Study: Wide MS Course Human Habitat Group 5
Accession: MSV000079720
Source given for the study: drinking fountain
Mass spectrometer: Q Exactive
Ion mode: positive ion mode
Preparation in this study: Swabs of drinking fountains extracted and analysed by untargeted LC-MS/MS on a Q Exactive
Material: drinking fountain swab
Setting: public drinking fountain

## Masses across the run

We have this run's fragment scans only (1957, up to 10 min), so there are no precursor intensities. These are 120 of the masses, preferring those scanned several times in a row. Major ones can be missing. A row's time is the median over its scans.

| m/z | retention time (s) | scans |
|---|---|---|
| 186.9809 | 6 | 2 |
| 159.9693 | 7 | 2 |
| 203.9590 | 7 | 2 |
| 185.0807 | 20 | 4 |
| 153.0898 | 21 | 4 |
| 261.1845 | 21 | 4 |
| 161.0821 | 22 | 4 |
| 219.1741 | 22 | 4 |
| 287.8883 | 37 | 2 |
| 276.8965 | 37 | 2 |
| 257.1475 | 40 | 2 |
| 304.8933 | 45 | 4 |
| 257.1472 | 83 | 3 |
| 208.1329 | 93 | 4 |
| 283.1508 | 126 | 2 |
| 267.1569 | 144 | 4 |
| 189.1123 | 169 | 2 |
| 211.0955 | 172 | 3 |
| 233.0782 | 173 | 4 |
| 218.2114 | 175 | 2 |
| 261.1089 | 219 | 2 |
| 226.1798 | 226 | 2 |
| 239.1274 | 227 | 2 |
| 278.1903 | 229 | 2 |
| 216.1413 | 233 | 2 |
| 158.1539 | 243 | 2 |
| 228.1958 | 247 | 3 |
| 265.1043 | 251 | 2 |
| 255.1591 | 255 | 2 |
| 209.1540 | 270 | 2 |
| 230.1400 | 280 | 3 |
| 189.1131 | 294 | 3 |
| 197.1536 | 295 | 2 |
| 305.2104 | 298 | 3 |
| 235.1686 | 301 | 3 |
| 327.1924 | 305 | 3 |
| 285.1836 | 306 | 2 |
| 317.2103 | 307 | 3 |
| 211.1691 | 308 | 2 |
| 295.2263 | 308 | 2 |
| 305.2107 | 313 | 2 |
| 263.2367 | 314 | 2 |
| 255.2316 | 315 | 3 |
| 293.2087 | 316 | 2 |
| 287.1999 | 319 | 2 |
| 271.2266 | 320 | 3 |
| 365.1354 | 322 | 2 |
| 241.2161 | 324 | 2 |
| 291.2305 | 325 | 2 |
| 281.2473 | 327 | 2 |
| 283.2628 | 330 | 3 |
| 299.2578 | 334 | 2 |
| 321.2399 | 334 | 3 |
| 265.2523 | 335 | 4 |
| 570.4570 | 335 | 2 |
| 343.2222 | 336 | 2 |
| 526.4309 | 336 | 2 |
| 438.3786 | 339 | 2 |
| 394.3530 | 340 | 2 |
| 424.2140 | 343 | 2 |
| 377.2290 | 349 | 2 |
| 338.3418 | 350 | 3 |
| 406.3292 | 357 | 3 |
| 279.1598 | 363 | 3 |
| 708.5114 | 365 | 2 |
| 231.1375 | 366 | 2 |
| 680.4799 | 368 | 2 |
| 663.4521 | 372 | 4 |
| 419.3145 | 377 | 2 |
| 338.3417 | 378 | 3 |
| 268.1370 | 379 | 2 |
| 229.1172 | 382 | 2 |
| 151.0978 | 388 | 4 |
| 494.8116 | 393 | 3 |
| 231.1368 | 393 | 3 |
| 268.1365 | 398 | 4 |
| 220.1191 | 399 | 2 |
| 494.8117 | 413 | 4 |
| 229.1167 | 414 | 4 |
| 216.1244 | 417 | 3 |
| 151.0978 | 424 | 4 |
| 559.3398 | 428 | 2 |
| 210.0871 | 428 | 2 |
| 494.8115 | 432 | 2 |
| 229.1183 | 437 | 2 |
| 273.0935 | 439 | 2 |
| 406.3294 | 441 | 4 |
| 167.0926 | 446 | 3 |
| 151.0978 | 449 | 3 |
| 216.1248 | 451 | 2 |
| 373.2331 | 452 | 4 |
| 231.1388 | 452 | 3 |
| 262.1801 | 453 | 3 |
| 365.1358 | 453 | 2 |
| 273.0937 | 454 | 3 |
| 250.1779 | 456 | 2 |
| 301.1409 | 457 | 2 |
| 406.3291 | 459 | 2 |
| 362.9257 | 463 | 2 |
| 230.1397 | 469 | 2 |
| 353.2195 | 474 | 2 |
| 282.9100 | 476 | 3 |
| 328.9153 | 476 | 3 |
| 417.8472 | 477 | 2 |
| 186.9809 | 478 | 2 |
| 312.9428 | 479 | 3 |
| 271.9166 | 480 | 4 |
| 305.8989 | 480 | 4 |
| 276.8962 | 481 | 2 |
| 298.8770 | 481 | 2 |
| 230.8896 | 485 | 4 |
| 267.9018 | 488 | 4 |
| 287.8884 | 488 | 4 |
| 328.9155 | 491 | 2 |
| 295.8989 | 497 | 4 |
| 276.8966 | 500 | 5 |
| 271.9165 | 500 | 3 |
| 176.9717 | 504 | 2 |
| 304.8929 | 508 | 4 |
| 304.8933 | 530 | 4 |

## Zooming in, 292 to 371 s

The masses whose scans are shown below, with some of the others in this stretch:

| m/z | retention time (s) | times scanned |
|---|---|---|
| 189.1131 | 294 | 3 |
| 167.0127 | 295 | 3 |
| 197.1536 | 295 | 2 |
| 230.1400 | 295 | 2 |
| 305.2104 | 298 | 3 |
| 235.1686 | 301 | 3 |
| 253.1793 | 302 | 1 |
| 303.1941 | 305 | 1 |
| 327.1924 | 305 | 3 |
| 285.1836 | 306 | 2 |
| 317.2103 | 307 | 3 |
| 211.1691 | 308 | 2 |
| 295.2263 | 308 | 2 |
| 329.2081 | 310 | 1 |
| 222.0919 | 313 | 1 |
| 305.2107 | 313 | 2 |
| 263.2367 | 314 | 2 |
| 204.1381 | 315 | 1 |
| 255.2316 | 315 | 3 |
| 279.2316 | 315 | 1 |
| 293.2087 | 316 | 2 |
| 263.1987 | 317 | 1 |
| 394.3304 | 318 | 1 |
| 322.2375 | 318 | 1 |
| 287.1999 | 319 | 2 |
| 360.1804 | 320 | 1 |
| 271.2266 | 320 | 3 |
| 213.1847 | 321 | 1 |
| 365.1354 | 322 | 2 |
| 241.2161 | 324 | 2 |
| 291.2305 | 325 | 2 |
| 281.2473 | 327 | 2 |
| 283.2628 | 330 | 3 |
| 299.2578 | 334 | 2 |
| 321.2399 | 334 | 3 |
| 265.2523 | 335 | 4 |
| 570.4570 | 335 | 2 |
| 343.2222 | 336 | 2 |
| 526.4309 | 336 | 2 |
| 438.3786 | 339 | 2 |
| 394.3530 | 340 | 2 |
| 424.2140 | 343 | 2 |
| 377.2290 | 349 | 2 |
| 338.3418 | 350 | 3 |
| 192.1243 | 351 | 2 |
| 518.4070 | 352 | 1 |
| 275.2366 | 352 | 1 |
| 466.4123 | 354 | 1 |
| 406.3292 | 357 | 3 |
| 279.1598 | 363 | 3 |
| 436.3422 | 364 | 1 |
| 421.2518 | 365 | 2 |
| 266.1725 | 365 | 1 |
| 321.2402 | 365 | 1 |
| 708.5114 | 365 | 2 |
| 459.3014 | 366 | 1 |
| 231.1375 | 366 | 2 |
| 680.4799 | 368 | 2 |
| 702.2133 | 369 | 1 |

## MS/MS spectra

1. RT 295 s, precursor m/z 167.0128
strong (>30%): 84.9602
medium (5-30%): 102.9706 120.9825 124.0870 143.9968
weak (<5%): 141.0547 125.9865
Reads as inorganic or metal-containing ion. (p = 0.80)

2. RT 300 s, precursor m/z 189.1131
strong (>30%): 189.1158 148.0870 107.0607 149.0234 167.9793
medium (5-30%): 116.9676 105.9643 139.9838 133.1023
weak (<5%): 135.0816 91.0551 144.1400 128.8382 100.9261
Small ions: 107.0607 C6H7N2+.

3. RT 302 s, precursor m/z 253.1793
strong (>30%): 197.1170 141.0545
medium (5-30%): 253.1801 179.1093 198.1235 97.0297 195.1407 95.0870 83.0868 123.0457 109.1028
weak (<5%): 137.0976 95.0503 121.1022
The ion is C15H25O3+. This scan alone may not settle the call.

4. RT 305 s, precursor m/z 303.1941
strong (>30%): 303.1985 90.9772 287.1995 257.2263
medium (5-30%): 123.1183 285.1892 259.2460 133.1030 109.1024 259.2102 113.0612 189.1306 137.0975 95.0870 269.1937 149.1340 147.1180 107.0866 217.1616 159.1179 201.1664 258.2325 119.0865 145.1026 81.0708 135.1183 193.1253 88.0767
Small ions: 119.0865 C9H11+.

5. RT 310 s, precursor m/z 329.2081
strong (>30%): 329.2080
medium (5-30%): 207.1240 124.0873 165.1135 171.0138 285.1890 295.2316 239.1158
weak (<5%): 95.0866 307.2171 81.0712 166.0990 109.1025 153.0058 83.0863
Small ions: 124.0873 C6H10N3+, 83.0863 C6H11+.

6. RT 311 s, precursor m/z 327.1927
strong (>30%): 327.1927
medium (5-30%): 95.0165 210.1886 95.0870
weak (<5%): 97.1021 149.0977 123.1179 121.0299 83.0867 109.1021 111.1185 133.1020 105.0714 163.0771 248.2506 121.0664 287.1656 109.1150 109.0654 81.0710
The ion is C19H28NaO3+. This ion alone may not settle the call.

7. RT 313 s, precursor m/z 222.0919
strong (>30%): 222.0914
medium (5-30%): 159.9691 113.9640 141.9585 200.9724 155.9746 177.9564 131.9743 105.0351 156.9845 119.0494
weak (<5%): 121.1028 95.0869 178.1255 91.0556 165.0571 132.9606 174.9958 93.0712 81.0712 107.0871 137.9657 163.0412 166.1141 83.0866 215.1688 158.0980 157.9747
Reads as iron adduct ion (FeC8H22O3+). (p = 0.62)

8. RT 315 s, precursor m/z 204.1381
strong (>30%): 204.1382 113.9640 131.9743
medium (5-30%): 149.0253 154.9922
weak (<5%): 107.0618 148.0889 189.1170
Tentative composition C13H18NO+. This spectrum alone may not be enough to confirm it. Some main peaks are unassigned, so the spectrum may be mixed.

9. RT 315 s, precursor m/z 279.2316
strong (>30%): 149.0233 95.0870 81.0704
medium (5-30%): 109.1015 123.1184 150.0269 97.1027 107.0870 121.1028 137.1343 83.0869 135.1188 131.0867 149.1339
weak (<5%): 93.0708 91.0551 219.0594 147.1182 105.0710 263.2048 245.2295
The ion is C18H31O2+. This scan alone may not settle the call.

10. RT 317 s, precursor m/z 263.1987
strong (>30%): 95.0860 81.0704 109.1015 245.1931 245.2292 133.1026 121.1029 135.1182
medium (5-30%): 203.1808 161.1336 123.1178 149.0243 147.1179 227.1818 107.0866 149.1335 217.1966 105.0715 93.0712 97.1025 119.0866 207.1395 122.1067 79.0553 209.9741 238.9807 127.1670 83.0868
Tentative composition C17H27O2+. (p = 0.78).
Annotated peaks:
  79.0553 = C6H7+
  81.0704 = C6H9+
  83.0868 = C6H11+
  93.0712 = C7H9+
  95.0860 = C7H11+
  97.1025 = C7H13+
  107.0866 = C8H11+
  109.1015 = C8H13+
  119.0866 = C9H11+
  123.1178 = C9H15+
  133.1026 = C10H13+
  135.1182 = C10H15+
  147.1179 = C11H15+
  149.1335 = C11H17+
  161.1336 = C12H17+
  203.1808 = C15H23+ loss of C2H4O2
  207.1395 = C13H19O2+ loss of C4H8
  217.1966 = C16H25+ loss of CH2O2

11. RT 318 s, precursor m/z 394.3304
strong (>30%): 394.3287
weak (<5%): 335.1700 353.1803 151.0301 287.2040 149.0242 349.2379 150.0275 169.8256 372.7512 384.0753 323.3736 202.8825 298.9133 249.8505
Tentative composition C22H45NNaO3+. This ion alone may not settle the call.

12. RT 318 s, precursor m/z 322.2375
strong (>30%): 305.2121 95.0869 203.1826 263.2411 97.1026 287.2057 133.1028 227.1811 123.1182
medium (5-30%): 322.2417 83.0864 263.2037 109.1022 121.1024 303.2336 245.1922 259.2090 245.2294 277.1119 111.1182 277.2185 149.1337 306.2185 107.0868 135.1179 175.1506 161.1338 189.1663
Tentative composition C19H32NO3+. This ion alone may not settle the call. (p = 0.79).
Annotated peaks:
  83.0864 = C6H11+
  95.0869 = C7H11+
  107.0868 = C8H11+
  109.1022 = C8H13+
  111.1182 = C8H15+
  121.1024 = C9H13+
  123.1182 = C9H15+
  135.1179 = C10H15+
  149.1337 = C11H17+
  161.1338 = C12H17+
  227.1811 = C17H23+
  305.2121 = C19H29O3+ loss of NH3
  322.2417 = precursor

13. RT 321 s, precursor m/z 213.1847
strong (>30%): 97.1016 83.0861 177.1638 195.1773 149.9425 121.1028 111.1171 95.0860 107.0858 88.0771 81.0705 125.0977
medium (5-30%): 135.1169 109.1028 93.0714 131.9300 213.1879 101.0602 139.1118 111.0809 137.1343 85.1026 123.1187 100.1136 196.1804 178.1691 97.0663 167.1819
Tentatively delta-Tridecalactone, CCCCCCCCC1CCCC(=O)O1 or a related isomer (C13H24O2, [M+H]+). (p = 0.59). Class: Lactones.
Annotated peaks:
  81.0705 = C6H9+
  83.0861 = C6H11+
  95.0860 = C7H11+
  97.1016 = C7H13+
  101.0602 = C5H9O2+
  107.0858 = C8H11+
  111.0809 = C7H11O+
  111.1171 = C8H15+
  135.1169 = C10H15+
  139.1118 = C9H15O+ loss of C4H10O
  177.1638 = C13H21+ loss of 2 H2O
  213.1879 = precursor

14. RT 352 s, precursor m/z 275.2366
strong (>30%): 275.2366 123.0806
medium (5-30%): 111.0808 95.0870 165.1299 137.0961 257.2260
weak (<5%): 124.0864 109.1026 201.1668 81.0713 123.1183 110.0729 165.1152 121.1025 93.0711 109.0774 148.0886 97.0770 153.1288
Likely formula C19H30O ([M+H]+, ion C19H31O+). This scan alone may not settle the call. (p = 0.88).
Possible structures for C19H30O [M+H]+ (probability):
  10% CC1(C)CCCC2(C)C1CCC1CC3CC12CCC3=O
  4% CC1=CC(=O)C2CCC3C(C)(C)CCCC3(C)C2CC1
  86% other
Annotated peaks:
  109.1026 = C8H13+
  111.0808 = C7H11O+
  123.0806 = C8H11O+
  123.1183 = C9H15+
  137.0961 = C9H13O+
  275.2366 = precursor

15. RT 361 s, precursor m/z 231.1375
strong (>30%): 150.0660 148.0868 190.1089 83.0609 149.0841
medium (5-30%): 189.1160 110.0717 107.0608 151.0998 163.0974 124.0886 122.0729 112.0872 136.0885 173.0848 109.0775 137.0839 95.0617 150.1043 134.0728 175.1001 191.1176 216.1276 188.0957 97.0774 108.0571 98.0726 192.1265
Small ions: 112.0872 C5H10N3+, 110.0717 C5H8N3+, 83.0609 C4H7N2+. Often a marker: 110.0717 (histidine immonium); isomers are possible.

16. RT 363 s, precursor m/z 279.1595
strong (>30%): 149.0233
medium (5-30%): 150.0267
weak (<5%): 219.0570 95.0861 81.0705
Tentatively Dibutyl phthalate, CCCCOC(=O)c1ccccc1C(=O)OCCCC or a related isomer (C16H22O4, [M+H]+). (p = 0.66). Class: Benzene and substituted derivatives.
Annotated peaks:
  149.0233 = C8H5O3+

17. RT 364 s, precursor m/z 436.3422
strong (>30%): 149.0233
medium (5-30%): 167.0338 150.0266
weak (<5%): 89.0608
Likely formula C26H42O4 ([M+NH4]+, ion C26H46NO4+). (p = 0.83). Class: Benzene and substituted derivatives.
Possible structures for C26H42O4 [M+NH4]+ (probability):
  10% Dinonyl phthalate, CCCCCCCCCOC(=O)c1ccccc1C(=O)OCCCCCCCCC
  3% dinonan-2-yl benzene-1,3-dicarboxylate, CCCCCCCC(C)OC(=O)c1cccc(C(=O)OC(C)CCCCCCC)c1
  3% Di(2,6-dimethyl-4-heptyl) phthalate, CC(C)CC(CC(C)C)OC(=O)c1ccccc1C(=O)OC(CC(C)C)CC(C)C
  84% other
Annotated peaks:
  149.0233 = C8H5O3+
  167.0338 = C8H7O4+

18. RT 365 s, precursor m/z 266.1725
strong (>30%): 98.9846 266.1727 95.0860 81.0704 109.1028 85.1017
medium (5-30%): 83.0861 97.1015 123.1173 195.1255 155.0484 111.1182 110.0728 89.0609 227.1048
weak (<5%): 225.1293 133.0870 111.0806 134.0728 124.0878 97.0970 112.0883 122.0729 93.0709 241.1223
Small ions: 123.1173 C9H15+, 97.1015 C7H13+, 95.0860 C7H11+, 85.1017 C6H13+, 83.0861 C6H11+, 81.0704 C6H9+.

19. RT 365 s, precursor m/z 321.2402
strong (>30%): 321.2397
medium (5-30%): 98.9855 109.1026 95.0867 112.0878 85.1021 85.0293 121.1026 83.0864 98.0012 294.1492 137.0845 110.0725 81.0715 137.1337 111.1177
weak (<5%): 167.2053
Small ions: 112.0878 C5H10N3+, 111.1177 C8H15+.

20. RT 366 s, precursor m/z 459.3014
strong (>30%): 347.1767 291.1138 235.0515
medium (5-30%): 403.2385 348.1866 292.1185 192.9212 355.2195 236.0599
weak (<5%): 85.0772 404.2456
Tentative composition C28H44O3P+. This ion alone may not settle the call.

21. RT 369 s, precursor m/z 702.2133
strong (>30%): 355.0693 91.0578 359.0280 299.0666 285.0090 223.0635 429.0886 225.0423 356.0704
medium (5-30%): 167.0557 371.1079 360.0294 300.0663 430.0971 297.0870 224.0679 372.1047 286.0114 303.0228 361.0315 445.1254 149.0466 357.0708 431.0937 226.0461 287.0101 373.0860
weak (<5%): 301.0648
Reads as siloxane background ion. (p = 0.95)

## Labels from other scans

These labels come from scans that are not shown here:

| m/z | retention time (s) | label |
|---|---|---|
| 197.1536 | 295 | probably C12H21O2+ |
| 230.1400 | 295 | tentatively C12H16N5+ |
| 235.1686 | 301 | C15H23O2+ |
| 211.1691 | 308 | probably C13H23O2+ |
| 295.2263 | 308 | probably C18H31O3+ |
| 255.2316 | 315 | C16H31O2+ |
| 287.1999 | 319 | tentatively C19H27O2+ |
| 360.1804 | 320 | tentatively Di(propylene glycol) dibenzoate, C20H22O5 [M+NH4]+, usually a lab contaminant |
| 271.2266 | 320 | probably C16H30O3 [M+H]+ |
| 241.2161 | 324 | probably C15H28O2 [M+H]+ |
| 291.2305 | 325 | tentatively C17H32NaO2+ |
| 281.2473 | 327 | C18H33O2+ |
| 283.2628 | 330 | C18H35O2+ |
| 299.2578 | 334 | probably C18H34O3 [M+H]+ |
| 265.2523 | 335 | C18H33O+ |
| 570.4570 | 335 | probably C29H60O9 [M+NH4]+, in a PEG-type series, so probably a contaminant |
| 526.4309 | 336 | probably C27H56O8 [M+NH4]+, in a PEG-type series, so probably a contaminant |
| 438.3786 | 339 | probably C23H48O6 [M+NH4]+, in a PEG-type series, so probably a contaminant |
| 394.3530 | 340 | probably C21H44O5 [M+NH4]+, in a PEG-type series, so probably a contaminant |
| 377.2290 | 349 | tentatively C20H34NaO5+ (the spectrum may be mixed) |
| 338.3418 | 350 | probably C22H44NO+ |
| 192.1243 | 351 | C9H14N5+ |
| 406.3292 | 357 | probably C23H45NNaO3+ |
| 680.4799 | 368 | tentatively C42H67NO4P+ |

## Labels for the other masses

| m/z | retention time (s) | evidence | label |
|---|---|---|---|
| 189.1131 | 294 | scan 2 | unassigned |
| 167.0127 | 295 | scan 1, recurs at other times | probably an inorganic or metal-containing ion (perhaps background, or a peak's tail) |
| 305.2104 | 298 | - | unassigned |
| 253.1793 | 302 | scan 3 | probably C15H25O3+ |
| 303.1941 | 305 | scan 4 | unassigned |
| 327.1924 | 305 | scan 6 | probably C19H28NaO3+ |
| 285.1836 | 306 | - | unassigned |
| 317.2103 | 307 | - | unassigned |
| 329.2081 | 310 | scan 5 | unassigned |
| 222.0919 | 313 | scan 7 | probably an iron adduct ion |
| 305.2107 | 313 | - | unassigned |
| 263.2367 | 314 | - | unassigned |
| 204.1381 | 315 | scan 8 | tentatively C13H18NO+ (the spectrum may be mixed) |
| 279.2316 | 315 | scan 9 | probably C18H31O2+ |
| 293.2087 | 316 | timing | probably [M+Na]+ of the molecule that gives 271.2266 (C16H30O3) |
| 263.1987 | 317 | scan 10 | tentatively C17H27O2+ |
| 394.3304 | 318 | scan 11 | tentatively C22H45NNaO3+ |
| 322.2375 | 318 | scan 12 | tentatively C19H32NO3+ |
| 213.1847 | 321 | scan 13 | tentatively delta-Tridecalactone or an isomer, C13H24O2 [M+H]+ |
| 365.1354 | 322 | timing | probably [M+Na]+ of the molecule that gives 360.1804 (tentatively Di(propylene glycol) dibenzoate), usually a lab contaminant |
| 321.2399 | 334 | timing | probably [M+Na]+ of the molecule that gives 299.2578 (C18H34O3) |
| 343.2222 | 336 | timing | probably [M+2Na-H]+ of the molecule that gives 299.2578 (C18H34O3) |
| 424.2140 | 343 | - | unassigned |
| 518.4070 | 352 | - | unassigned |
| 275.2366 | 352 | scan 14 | probably C19H30O [M+H]+ |
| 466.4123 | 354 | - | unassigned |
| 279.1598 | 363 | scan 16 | tentatively Dibutyl phthalate or an isomer, C16H22O4 [M+H]+, usually a lab contaminant |
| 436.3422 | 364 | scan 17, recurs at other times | probably C26H42O4 [M+NH4]+ (perhaps background, or a peak's tail) |
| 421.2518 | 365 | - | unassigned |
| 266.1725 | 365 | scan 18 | unassigned |
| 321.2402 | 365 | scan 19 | unassigned |
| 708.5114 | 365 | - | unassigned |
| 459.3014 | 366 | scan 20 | tentatively C28H44O3P+ |
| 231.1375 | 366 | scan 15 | unassigned |
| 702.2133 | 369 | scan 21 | probably a siloxane background ion |

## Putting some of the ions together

- At 320 s, 2 masses probably come from one molecule, tentatively Di(propylene glycol) dibenzoate (C20H22O5), usually a lab contaminant: 360.1804 [M+NH4]+ and 365.1354 [M+Na]+.
- At 320 s, 2 masses probably come from one molecule, C16H30O3: 271.2266 [M+H]+ and 293.2087 [M+Na]+.
- At 334 s, 3 masses probably come from one molecule, C18H34O3: 299.2578 [M+H]+, 321.2399 [M+Na]+ and 343.2222 [M+2Na-H]+.